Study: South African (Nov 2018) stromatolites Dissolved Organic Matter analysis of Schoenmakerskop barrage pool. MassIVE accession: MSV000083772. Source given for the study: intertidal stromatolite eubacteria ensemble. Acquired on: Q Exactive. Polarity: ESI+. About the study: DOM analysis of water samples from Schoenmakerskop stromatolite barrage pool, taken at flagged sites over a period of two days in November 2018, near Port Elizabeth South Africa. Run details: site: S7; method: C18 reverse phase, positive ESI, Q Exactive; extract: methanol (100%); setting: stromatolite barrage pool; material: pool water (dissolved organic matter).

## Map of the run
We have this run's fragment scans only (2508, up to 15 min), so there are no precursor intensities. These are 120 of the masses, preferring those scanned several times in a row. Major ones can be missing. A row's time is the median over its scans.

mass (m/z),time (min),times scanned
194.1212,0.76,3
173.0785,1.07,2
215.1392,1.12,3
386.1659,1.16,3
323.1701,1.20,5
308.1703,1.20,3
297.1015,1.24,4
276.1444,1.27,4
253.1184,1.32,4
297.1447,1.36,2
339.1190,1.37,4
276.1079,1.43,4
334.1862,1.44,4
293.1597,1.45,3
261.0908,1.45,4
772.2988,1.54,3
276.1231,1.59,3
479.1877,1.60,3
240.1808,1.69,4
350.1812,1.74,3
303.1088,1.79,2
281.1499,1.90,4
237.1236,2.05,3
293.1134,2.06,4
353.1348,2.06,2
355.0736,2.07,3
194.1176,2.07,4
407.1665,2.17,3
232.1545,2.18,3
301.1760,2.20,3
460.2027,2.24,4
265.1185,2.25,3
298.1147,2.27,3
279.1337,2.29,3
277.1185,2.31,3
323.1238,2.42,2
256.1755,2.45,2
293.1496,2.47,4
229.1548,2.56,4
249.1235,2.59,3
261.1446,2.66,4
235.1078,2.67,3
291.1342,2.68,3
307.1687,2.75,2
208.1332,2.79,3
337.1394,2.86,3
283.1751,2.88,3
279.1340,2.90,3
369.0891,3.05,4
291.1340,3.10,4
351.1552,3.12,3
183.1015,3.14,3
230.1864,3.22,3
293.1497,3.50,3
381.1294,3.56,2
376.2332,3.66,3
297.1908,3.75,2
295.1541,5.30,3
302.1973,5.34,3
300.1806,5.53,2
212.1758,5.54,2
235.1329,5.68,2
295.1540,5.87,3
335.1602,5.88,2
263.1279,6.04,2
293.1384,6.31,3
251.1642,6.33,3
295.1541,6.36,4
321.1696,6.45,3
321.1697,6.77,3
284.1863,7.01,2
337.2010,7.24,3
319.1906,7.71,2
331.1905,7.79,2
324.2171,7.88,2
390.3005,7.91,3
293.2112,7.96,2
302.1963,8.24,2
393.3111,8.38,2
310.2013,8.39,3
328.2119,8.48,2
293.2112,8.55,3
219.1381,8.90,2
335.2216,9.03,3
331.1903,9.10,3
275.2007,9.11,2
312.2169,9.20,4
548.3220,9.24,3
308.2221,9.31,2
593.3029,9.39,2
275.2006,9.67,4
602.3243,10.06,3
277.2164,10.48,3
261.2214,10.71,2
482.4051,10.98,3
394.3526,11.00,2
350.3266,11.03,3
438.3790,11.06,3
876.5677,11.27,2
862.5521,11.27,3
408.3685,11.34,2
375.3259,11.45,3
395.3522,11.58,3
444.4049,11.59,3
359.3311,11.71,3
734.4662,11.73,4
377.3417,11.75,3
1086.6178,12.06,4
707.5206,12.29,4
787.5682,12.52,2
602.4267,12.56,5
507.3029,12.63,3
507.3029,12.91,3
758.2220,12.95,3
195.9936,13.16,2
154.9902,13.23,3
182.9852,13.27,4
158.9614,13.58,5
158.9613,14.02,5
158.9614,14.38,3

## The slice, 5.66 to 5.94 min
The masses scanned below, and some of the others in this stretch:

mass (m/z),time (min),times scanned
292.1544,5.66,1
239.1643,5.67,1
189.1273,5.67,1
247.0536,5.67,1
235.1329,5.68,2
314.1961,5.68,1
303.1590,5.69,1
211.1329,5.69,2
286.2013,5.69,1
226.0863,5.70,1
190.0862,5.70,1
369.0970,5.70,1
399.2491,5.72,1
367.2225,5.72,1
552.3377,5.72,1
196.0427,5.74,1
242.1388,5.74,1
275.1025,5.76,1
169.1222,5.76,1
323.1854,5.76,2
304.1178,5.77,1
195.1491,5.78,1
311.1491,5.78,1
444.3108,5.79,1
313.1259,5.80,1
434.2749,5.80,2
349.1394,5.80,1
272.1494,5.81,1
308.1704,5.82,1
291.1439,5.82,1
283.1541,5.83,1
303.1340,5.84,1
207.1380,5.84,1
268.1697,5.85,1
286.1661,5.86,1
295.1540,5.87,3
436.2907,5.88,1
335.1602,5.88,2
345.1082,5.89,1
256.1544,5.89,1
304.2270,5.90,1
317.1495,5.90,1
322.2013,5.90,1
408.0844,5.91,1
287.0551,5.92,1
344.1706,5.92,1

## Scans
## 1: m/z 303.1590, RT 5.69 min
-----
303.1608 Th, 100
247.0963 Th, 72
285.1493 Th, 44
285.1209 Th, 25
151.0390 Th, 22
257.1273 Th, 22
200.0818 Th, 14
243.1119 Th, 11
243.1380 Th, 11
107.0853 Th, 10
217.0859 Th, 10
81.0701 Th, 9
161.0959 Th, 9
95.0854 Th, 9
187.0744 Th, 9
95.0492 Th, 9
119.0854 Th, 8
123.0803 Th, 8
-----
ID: Assigned ions: 285.1493 C18H21O3+, 247.0963 C14H15O4+, 243.1380 C16H19O2+, 217.0859 C13H13O3+, 151.0390 C8H7O3+, 107.0853 C8H11+. The ion is C18H23O4+.

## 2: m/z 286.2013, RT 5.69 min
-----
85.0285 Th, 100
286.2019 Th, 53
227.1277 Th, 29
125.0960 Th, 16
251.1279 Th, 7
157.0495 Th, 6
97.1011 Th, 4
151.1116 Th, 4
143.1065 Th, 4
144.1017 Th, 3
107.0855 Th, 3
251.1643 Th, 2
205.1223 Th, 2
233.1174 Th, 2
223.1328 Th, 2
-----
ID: Assigned product ions: 227.1277 C12H19O4+, 125.0960 C8H13O+, 85.0285 C4H5O2+. The ion is C15H28NO4+.

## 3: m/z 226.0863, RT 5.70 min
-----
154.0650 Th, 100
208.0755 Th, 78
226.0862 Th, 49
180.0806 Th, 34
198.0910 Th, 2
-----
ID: Peaks explained: 208.0755 C14H10NO+, 180.0806 C13H10N+, 154.0650 C11H8N+. The ion is C14H12NO2+.

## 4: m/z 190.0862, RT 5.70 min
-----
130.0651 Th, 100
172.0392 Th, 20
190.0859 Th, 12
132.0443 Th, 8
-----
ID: Fragment formulas: 132.0443 C8H6NO+, 130.0651 C9H8N+. Likely formula C11H11NO2 ([M+H]+, ion C11H12NO2+).

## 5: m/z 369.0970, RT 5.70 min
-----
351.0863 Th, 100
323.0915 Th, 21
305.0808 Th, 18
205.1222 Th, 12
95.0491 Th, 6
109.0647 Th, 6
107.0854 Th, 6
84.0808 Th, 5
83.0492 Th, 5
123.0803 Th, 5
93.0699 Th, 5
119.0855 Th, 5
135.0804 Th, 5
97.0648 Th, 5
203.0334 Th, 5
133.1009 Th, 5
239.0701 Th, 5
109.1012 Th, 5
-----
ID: Fragment formulas: 351.0863 C20H15O6+, 323.0915 C19H15O5+, 305.0808 C19H13O4+. The ion is C20H17O7+.

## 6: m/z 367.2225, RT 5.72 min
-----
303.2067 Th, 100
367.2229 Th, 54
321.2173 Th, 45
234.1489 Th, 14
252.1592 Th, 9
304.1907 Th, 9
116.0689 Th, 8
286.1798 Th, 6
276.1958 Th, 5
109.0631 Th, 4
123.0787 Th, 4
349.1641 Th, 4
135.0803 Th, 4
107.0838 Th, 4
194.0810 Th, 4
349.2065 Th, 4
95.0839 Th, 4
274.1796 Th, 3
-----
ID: Fragments: 321.2173 C18H29N2O3+, 303.2067 C18H27N2O2+, 252.1592 C14H22NO3+, 234.1489 C14H20NO2+. The ion is C19H31N2O5+.

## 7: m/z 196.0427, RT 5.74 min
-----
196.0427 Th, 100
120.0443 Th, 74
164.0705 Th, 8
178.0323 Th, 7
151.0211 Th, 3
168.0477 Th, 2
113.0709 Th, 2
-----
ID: Fragments: 164.0705 C9H10NO2+, 120.0443 C7H6NO+. The ion is C9H10NO2S+.

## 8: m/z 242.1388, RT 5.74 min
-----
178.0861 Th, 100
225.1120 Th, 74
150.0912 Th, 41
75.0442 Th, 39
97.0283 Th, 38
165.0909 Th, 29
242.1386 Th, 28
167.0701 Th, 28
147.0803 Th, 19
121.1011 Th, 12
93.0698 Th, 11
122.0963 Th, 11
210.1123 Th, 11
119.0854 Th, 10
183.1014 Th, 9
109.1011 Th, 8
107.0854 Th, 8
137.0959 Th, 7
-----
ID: Assigned product ions: 225.1120 C12H17O4+, 178.0861 C10H12NO2+. The ion is C12H20NO4+.

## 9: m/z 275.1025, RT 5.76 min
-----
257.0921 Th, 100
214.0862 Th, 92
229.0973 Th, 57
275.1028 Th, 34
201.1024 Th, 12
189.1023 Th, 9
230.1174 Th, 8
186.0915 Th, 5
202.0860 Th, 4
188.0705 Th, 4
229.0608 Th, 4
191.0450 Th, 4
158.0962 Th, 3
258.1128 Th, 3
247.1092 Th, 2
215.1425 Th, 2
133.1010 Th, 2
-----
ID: Assigned ions: 257.0921 C14H13N2O3+, 229.0973 C13H13N2O2+, 214.0862 C13H12NO2+, 201.1024 C12H13N2O+. Likely formula C14H14N2O4 ([M+H]+, ion C14H15N2O4+).

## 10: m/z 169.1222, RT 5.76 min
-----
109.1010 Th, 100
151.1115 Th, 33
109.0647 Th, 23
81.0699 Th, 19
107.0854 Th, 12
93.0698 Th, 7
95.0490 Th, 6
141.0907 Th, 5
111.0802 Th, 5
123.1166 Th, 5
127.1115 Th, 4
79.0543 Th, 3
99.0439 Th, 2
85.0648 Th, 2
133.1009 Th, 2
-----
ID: Assigned product ions: 151.1115 C10H15O+, 109.1010 C8H13+. The ion is C10H17O2+.

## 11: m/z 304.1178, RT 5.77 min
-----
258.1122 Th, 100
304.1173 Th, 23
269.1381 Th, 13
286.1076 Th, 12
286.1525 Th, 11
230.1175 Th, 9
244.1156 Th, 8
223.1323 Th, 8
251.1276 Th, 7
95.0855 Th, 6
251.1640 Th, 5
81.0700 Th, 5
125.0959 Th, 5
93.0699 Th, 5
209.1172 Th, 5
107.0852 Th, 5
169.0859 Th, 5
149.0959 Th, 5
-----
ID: Assigned product ions: 286.1076 C16H16NO4+, 258.1122 C15H16NO3+. Likely formula C16H17NO5 ([M+H]+, ion C16H18NO5+).

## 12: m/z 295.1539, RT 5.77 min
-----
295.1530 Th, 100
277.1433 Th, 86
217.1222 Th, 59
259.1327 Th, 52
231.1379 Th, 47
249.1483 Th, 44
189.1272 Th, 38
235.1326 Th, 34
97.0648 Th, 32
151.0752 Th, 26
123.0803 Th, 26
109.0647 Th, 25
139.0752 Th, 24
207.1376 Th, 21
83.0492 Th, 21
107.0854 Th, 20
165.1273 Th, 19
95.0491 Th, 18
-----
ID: Peaks explained: 277.1433 C16H21O4+, 259.1327 C16H19O3+, 231.1379 C15H19O2+, 217.1222 C14H17O2+. Likely formula C16H22O5 ([M+H]+, ion C16H23O5+).
Structure candidates for C16H22O5 [M+H]+, most likely first: 0.12 CC1=C(C=O)OC2OC3(C)CCC4C(C)CCC1C24OO3 | 0.03 CC=C1C(=O)OC2OC3(C)CCC4C(C)CCC1C24OO3 | 0.85 something else

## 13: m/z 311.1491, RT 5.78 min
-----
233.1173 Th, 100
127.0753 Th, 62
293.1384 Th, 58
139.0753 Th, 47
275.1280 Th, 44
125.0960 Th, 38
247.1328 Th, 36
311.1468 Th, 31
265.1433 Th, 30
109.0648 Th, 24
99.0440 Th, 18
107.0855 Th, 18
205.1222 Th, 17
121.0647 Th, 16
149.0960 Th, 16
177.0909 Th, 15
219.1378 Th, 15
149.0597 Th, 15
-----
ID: Likely formula C16H22O6 ([M+H]+, ion C16H23O6+).

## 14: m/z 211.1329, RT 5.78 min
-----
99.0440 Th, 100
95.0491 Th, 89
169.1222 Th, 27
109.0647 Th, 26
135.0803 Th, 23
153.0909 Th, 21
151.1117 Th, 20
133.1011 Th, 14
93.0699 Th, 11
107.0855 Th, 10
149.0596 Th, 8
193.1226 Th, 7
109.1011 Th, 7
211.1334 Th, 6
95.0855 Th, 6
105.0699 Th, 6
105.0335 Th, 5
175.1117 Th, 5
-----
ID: Fragment formulas: 99.0440 C5H7O2+, 95.0491 C6H7O+. The ion is C12H19O3+.

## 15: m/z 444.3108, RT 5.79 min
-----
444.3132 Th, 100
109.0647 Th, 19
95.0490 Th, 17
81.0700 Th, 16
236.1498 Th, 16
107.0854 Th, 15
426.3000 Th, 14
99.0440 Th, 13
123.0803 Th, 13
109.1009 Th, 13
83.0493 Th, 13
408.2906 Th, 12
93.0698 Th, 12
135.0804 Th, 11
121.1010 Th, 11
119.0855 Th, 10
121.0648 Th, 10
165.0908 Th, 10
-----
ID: Peaks explained: 109.0647 C7H9O+, 95.0490 C6H7O+, 81.0700 C6H9+. Ion formula probably C27H42NO4+.

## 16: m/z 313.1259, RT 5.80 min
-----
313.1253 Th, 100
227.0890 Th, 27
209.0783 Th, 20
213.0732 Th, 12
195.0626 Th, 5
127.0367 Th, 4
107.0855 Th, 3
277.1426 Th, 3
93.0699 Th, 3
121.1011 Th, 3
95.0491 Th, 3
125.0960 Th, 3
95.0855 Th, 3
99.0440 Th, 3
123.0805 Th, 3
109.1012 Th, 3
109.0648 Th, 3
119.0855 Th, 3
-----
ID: Assigned product ions: 227.0890 C9H16NaO5+, 213.0732 C8H14NaO5+, 209.0783 C9H14NaO4+, 195.0626 C8H12NaO4+, 127.0367 C4H8NaO3+, 107.0855 C8H11+. Likely formula C13H22O7 ([M+Na]+, ion C13H22NaO7+).

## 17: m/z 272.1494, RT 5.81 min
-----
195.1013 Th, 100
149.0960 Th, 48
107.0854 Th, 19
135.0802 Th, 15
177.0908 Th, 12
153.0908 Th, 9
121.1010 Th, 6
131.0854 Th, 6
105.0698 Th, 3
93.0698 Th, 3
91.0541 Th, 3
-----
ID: Assigned product ions: 195.1013 C11H15O3+, 177.0908 C11H13O2+, 149.0960 C10H13O+, 107.0854 C8H11+. The ion is C13H22NO5+.

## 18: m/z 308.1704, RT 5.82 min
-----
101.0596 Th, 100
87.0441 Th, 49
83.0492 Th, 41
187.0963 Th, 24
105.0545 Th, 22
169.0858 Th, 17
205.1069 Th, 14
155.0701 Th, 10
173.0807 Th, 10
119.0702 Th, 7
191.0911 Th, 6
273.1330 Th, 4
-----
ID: Comes out with scan 16, and together they fit one molecule, C13H22O7, as [M+Na]+ there and [M+NH4]+ here. So this ion is probably C13H26NO7+.
Structure candidates for C13H22O7 [M+NH4]+, most likely first: 0.13 COC(=O)CC(C)OC(=O)CC(C)OC(=O)CC(C)O | 0.04 3-[3-(4-hydroxybutanoyloxy)pentanoyloxy]butanoic acid, CCC(CC(=O)OC(C)CC(=O)O)OC(=O)CCCO | 0.83 something else

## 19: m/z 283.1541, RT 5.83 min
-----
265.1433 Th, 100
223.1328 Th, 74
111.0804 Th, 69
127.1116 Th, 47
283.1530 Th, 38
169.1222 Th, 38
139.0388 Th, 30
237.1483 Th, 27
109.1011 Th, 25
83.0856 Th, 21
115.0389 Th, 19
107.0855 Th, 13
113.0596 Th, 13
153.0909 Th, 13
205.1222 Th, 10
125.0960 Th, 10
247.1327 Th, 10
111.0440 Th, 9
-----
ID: Assigned ions: 265.1433 C15H21O4+, 223.1328 C13H19O3+. The ion is C15H23O5+.

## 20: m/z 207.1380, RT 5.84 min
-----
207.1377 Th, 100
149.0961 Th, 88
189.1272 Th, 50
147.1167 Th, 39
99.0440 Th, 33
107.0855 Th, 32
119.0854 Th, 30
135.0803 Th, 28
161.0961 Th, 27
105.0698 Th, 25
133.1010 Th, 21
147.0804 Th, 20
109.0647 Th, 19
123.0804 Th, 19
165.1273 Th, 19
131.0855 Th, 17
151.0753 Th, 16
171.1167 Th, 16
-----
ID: Assigned ions: 189.1272 C13H17O+, 149.0961 C10H13O+, 147.1167 C11H15+, 99.0440 C5H7O2+. The ion is C13H19O2+.

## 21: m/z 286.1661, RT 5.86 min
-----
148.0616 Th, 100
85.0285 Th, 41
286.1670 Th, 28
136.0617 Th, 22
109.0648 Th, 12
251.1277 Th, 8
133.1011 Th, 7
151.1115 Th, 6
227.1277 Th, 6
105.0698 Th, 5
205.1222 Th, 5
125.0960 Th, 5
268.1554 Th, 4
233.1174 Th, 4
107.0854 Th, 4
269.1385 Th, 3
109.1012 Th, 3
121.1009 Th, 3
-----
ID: Small ions: 151.1115 C10H15O+, 148.0616 C6H6N5+, 136.0617 C5H6N5+, 109.0648 C7H9O+, 85.0285 C4H5O2+. Commonly read as 136.0617 (protonated adenine), though other structures fit.

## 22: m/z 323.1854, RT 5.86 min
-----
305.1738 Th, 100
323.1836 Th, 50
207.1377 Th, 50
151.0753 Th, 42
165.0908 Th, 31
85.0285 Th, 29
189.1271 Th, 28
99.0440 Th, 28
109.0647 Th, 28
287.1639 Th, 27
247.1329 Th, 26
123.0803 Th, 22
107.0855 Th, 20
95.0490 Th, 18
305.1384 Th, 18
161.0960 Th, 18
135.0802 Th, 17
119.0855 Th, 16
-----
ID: The ion is C18H27O5+.

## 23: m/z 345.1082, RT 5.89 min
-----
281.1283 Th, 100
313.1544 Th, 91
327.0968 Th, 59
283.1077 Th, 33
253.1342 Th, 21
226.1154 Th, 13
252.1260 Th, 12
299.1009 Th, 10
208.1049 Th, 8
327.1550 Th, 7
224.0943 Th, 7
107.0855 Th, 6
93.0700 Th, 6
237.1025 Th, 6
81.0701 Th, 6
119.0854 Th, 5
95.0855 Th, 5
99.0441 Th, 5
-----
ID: Mass differences fit H2O to 327.0968. Assigned product ions: 327.0968 C17H15N2O5+, 283.1077 C16H15N2O3+, 107.0855 C8H11+, 93.0700 C7H9+. Ion formula probably C17H17N2O6+.

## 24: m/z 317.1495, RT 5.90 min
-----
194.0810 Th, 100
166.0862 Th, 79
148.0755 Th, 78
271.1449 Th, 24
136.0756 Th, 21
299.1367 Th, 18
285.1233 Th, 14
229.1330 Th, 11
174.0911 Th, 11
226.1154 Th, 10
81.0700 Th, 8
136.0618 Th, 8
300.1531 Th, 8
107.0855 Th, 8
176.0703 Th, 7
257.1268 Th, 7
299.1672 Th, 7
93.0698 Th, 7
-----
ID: Assigned ions: 285.1233 C16H17N2O3+, 271.1449 C16H19N2O2+, 194.0810 C10H12NO3+, 166.0862 C9H12NO2+, 148.0755 C9H10NO+, 136.0756 C8H10NO+. The ion is C17H21N2O4+.

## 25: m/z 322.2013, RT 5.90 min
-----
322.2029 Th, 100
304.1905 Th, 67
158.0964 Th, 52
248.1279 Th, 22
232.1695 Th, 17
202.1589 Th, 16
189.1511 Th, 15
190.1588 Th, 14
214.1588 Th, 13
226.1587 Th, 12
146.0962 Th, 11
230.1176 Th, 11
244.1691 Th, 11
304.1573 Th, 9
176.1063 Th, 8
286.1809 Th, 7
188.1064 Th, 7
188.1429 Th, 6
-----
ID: Peaks explained: 304.1905 C18H26NO3+, 248.1279 C14H18NO3+, 232.1695 C15H22NO+, 202.1589 C14H20N+, 190.1588 C13H20N+, 158.0964 C11H12N+. The ion is C18H28NO4+.

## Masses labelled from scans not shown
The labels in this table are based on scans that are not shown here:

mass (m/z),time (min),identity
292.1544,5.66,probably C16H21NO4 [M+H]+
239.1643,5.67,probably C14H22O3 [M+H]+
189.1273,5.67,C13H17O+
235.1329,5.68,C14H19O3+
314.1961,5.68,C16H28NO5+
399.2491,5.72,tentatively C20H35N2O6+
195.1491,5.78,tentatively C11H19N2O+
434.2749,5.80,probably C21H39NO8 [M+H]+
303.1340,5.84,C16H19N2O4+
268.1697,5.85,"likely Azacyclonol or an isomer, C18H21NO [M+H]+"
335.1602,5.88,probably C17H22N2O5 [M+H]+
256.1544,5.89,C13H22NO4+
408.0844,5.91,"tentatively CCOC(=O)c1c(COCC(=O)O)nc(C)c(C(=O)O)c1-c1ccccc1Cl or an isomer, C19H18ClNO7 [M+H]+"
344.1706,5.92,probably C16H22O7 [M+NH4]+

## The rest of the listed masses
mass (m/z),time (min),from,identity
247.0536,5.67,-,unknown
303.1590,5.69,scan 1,C18H23O4+
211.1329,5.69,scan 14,C12H19O3+
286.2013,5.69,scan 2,C15H28NO4+
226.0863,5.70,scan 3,C14H12NO2+
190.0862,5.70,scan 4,probably C11H11NO2 [M+H]+
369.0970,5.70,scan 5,C20H17O7+
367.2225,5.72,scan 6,C19H31N2O5+
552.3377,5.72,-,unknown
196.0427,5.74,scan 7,C9H10NO2S+
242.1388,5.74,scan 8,C12H20NO4+
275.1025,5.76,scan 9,probably C14H14N2O4 [M+H]+
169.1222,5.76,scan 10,C10H17O2+
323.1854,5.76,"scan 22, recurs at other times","C18H27O5+ (perhaps background, or a peak's tail)"
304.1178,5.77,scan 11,probably C16H17NO5 [M+H]+
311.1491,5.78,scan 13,probably C16H22O6 [M+H]+
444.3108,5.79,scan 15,tentatively C27H42NO4+
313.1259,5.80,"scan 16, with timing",probably [M+Na]+ of the molecule that gives 308.1704 (C13H22O7)
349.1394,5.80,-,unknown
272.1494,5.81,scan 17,C13H22NO5+
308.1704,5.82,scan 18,probably C13H22O7 [M+NH4]+
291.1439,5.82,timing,probably [M+H]+ of the molecule that gives 308.1704 (C13H22O7)
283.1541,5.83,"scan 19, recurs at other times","C15H23O5+ (perhaps background, or a peak's tail)"
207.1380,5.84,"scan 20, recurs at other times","C13H19O2+ (perhaps background, or a peak's tail)"
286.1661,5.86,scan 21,unknown
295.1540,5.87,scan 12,probably C16H22O5 [M+H]+
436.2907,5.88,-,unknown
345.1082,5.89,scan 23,tentatively C17H17N2O6+
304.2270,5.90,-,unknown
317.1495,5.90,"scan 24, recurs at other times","C17H21N2O4+ (perhaps background, or a peak's tail)"
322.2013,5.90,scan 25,C18H28NO4+
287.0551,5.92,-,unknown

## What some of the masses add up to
- At 5.82 min, 3 masses probably come from one molecule, C13H22O7: 308.1704 [M+NH4]+, 291.1439 [M+H]+ and 313.1259 [M+Na]+.